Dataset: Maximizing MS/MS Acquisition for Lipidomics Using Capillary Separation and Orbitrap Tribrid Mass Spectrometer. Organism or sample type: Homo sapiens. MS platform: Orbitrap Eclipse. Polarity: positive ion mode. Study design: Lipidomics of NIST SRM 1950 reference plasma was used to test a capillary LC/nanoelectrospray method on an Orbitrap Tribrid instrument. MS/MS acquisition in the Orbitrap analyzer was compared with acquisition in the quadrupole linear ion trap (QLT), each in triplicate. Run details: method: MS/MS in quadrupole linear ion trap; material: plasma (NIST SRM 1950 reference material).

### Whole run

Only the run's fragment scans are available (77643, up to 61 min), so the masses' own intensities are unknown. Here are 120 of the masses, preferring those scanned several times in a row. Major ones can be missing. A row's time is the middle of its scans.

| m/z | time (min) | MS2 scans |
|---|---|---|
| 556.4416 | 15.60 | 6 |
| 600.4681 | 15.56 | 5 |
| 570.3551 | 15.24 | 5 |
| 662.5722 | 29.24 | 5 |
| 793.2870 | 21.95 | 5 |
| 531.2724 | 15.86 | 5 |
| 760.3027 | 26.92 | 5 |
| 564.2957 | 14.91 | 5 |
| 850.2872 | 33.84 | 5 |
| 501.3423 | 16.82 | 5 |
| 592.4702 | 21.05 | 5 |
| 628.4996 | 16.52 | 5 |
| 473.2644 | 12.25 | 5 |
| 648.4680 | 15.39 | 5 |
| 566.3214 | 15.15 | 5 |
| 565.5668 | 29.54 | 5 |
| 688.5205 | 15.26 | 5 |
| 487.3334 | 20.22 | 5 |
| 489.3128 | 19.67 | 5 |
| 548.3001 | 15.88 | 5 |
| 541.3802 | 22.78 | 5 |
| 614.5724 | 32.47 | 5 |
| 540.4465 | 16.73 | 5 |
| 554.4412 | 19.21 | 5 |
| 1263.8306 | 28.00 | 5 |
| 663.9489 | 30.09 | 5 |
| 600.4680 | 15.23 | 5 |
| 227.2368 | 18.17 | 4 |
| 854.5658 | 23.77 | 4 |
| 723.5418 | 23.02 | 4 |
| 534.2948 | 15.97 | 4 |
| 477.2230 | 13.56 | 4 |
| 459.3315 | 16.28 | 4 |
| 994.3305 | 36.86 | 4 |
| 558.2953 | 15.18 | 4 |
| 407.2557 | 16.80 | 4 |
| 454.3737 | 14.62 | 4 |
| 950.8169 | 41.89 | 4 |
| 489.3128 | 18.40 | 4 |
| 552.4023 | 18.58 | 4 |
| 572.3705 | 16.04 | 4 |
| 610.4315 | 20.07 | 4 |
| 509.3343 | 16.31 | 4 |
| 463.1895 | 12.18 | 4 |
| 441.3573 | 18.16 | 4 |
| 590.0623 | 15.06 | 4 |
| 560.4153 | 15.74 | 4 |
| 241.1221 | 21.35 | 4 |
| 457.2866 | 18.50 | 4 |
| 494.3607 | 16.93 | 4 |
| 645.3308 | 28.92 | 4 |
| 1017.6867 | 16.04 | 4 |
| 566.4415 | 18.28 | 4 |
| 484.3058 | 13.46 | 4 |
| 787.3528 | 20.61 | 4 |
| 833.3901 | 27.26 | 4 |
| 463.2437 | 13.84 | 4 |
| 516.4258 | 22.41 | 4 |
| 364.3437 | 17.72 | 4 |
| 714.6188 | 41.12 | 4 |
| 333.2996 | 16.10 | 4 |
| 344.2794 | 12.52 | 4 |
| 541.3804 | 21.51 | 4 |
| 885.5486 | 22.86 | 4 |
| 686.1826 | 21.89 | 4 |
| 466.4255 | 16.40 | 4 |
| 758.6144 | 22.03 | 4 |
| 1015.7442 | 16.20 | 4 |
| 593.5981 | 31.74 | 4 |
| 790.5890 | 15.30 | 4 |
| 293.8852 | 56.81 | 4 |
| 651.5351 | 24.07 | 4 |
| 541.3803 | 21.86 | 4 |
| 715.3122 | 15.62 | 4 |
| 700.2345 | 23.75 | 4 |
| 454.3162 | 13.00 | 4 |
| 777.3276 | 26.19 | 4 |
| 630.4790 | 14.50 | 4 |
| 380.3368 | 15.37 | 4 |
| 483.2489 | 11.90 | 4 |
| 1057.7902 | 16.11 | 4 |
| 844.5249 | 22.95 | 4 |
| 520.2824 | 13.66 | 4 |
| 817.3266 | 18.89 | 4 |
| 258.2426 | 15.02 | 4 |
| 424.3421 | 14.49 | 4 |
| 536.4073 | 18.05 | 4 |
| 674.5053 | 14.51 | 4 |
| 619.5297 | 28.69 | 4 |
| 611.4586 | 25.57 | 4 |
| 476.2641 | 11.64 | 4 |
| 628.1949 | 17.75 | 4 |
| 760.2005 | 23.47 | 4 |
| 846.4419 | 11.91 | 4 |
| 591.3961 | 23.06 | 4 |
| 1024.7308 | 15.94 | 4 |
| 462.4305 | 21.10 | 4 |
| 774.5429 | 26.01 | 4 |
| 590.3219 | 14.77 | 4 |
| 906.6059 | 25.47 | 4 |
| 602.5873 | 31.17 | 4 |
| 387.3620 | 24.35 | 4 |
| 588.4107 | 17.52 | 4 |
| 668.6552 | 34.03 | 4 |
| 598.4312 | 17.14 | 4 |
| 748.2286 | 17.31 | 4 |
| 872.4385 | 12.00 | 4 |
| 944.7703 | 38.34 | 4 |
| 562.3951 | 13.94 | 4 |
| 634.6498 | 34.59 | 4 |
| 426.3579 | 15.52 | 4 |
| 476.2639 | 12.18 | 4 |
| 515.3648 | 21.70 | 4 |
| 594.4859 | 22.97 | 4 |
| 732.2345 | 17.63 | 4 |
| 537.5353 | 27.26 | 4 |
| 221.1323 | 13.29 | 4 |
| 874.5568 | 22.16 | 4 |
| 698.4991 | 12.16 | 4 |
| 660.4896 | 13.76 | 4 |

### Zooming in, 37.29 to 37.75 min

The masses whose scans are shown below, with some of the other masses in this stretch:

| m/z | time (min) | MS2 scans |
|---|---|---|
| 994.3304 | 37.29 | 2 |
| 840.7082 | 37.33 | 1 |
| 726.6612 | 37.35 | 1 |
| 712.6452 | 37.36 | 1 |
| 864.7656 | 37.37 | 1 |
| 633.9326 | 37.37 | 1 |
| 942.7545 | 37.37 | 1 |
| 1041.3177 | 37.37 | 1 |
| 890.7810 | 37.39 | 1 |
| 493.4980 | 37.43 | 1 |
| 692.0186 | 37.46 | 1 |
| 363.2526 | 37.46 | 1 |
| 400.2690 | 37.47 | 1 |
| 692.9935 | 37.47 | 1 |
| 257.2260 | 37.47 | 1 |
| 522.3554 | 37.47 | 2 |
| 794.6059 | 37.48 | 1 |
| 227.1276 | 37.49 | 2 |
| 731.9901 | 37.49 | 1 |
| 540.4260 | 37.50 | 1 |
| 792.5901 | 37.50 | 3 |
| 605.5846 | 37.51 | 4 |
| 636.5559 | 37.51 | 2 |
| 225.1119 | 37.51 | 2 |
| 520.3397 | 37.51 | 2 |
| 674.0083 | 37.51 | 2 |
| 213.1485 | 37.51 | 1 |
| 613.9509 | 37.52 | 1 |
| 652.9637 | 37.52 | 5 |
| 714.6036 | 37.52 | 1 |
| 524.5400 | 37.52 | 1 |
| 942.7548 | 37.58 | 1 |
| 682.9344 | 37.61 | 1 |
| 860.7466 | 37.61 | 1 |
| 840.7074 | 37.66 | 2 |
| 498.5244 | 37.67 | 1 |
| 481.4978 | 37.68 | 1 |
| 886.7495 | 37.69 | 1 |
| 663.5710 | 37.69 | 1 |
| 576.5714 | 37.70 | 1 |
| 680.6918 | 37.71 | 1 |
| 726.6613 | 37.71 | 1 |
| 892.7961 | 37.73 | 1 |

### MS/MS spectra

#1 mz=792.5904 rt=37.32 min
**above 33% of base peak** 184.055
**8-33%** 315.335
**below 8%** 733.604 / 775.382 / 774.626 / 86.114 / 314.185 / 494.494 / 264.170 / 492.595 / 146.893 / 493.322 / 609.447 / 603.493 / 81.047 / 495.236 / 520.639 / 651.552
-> Ion formula probably C46H83NO7P+. Much of the strong signal is not assigned to this ion.

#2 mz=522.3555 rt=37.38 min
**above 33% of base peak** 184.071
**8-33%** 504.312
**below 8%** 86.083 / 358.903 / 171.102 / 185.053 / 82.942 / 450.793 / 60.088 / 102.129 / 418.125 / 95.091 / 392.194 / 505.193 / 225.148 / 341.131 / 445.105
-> The ion is C26H53NO7P+.

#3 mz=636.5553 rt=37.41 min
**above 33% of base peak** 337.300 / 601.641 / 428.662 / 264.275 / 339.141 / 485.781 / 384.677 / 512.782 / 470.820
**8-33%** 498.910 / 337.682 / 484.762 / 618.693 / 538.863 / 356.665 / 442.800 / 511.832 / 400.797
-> Likely inorganic or metal-containing ion. Estimated probability 0.65.

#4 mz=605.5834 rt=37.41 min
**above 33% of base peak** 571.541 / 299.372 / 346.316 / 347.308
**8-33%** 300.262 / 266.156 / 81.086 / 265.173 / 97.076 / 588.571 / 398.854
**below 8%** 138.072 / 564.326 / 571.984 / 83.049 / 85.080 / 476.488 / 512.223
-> Unknown.

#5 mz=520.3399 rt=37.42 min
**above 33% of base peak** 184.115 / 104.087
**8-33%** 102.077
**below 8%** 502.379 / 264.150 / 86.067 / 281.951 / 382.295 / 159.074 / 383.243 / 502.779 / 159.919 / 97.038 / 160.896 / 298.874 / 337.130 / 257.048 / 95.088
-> The ion is C26H51NO7P+. A better scan would help confirm this. Much of the strong signal is not assigned to this ion.

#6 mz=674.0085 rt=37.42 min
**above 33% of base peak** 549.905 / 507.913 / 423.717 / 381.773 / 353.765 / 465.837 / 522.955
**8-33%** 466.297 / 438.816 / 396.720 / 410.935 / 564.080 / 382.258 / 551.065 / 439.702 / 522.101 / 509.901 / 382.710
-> Likely inorganic or metal-containing ion. Estimated probability 0.65.

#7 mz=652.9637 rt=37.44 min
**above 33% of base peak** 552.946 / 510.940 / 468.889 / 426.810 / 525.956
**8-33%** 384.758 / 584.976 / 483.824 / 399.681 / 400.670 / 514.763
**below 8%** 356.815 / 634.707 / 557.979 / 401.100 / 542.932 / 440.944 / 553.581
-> Likely inorganic or metal-containing ion. Estimated probability 0.65.

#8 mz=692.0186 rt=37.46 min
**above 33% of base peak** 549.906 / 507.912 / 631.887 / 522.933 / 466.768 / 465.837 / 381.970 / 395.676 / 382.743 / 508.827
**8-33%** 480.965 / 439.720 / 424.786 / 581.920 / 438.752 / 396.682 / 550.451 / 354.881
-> Likely inorganic or metal-containing ion. Estimated probability 0.65.

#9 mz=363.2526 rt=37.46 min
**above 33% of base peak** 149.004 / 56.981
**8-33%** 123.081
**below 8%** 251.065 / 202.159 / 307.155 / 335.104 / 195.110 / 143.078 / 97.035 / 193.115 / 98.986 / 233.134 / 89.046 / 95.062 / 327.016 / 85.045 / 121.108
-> The ion is C22H35O4+. A better scan would help confirm this. Much of the strong signal is not assigned to this ion.

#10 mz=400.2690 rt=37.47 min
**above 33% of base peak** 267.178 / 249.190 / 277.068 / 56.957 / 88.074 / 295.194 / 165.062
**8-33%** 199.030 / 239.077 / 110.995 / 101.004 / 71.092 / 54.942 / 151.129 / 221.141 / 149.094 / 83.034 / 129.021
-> Ion formula probably C21H38NO6+. Much of the strong signal is not assigned to this ion.

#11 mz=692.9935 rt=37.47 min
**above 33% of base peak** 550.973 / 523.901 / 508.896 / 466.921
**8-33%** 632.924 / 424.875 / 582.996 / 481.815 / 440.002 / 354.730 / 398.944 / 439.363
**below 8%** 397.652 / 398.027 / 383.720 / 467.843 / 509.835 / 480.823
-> Likely inorganic or metal-containing ion. Estimated probability 0.65.

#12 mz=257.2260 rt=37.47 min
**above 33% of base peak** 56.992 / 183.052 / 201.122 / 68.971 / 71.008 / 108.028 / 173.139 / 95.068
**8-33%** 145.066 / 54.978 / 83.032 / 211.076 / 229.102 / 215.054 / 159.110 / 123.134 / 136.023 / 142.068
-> Unassigned.

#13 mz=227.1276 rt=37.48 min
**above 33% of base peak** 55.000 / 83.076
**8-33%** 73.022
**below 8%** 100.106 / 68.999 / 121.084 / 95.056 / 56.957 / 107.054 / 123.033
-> The ion is C12H19O4+. A better scan would help confirm this. Much of the strong signal is not assigned to this ion.

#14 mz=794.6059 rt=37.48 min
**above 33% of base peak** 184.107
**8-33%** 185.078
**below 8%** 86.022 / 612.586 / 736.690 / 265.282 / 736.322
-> Ion formula probably C46H85NO7P+. Much of the strong signal is not assigned to this ion.

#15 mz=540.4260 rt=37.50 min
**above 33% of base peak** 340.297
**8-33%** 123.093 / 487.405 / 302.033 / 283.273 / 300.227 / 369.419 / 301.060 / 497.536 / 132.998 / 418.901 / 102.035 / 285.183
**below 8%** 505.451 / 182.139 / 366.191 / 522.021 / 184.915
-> Ion formula probably C31H58NO6+.

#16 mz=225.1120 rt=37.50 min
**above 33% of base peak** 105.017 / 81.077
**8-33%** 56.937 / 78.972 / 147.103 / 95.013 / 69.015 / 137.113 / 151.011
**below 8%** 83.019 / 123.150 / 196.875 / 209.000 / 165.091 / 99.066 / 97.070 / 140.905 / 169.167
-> The ion is C12H17O4+. A better scan would help confirm this.

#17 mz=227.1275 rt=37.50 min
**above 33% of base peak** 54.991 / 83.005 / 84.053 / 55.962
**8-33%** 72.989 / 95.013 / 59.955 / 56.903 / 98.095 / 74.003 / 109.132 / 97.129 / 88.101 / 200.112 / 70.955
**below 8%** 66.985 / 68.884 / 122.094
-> The ion is C12H19O4+. A better scan would help confirm this. Much of the strong signal is not assigned to this ion.

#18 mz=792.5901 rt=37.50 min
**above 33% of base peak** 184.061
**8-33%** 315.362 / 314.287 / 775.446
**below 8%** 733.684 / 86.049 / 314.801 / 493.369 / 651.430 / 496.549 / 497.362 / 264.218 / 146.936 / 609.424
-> Ion formula probably C46H83NO7P+.

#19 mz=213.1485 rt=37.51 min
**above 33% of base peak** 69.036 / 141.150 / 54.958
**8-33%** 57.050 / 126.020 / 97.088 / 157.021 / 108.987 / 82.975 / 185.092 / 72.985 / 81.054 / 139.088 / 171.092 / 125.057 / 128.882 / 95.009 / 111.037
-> The ion is C12H21O3+. A better scan would help confirm this. Much of the strong signal is not assigned to this ion.

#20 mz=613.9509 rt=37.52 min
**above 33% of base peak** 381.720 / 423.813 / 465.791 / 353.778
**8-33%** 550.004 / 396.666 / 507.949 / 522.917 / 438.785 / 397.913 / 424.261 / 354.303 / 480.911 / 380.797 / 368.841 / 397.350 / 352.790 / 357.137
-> Likely inorganic or metal-containing ion. Estimated probability 0.65.

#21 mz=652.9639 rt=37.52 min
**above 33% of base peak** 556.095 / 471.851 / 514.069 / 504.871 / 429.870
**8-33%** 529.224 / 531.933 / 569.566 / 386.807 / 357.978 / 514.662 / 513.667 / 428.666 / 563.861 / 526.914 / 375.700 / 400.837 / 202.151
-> Likely inorganic or metal-containing ion. Estimated probability 0.65.

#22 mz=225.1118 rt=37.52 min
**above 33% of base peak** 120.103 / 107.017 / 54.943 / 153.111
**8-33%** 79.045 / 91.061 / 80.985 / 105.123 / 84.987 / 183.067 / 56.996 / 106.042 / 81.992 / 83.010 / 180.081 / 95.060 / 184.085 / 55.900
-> The ion is C12H17O4+. A better scan would help confirm this. Much of the strong signal is not assigned to this ion.

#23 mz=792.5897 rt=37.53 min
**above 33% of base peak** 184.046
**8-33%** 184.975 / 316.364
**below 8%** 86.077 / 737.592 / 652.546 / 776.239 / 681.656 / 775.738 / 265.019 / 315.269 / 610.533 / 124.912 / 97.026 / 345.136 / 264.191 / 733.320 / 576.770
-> Ion formula probably C46H83NO7P+.

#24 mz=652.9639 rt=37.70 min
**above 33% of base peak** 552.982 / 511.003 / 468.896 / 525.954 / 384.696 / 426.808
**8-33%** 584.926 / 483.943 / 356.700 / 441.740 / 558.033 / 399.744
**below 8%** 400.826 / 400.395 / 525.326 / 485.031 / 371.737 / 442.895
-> Likely inorganic or metal-containing ion. Estimated probability 0.65.

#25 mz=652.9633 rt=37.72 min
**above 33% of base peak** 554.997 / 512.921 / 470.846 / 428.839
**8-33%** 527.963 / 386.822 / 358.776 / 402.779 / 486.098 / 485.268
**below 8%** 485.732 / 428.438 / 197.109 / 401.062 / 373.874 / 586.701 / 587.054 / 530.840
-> Likely inorganic or metal-containing ion. Estimated probability 0.65.

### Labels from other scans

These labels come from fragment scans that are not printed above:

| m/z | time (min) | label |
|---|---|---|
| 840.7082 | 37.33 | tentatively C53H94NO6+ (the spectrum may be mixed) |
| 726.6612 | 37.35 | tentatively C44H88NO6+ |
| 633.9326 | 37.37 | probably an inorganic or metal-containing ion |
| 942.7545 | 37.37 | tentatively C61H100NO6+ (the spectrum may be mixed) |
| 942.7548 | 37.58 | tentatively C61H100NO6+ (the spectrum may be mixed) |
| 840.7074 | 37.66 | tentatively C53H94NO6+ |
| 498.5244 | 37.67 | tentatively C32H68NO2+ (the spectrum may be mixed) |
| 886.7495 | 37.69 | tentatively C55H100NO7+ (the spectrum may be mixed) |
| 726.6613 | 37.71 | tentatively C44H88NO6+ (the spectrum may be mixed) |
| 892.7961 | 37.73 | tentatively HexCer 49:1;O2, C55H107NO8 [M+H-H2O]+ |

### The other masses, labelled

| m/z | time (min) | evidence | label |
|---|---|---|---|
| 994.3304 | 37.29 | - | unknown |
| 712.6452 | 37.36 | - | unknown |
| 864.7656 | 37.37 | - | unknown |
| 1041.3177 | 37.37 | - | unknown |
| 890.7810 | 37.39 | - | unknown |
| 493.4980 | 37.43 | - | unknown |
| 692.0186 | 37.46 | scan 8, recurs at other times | probably an inorganic or metal-containing ion (perhaps background, or a peak's tail) |
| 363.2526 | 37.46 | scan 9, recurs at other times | probably C22H35O4+ (the spectrum may be mixed) (perhaps background, or a peak's tail) |
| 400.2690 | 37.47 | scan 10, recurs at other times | tentatively C21H38NO6+ (the spectrum may be mixed) (perhaps background, or a peak's tail) |
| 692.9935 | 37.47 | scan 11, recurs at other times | probably an inorganic or metal-containing ion (perhaps background, or a peak's tail) |
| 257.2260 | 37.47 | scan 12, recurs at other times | unknown (perhaps background, or a peak's tail) |
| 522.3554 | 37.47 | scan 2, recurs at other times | probably C26H53NO7P+ (perhaps background, or a peak's tail) |
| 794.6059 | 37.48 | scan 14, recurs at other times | tentatively C46H85NO7P+ (the spectrum may be mixed) (perhaps background, or a peak's tail) |
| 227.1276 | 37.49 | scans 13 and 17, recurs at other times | probably C12H19O4+ (the spectrum may be mixed) (perhaps background, or a peak's tail) |
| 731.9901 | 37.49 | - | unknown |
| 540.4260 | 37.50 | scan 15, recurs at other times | tentatively C31H58NO6+ (perhaps background, or a peak's tail) |
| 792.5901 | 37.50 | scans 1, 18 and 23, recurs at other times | tentatively C46H83NO7P+ (the spectrum may be mixed) (perhaps background, or a peak's tail) |
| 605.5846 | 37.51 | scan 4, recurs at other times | unknown (perhaps background, or a peak's tail) |
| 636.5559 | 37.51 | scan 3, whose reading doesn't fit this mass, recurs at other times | unknown (perhaps background, or a peak's tail) |
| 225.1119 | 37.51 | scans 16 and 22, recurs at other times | probably C12H17O4+ (perhaps background, or a peak's tail) |
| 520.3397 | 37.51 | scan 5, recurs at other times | probably C26H51NO7P+ (the spectrum may be mixed) (perhaps background, or a peak's tail) |
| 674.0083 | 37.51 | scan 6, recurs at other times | probably an inorganic or metal-containing ion (perhaps background, or a peak's tail) |
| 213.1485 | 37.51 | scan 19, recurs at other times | probably C12H21O3+ (the spectrum may be mixed) (perhaps background, or a peak's tail) |
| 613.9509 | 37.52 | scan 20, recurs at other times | probably an inorganic or metal-containing ion (perhaps background, or a peak's tail) |
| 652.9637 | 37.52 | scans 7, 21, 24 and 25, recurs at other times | probably an inorganic or metal-containing ion (perhaps background, or a peak's tail) |
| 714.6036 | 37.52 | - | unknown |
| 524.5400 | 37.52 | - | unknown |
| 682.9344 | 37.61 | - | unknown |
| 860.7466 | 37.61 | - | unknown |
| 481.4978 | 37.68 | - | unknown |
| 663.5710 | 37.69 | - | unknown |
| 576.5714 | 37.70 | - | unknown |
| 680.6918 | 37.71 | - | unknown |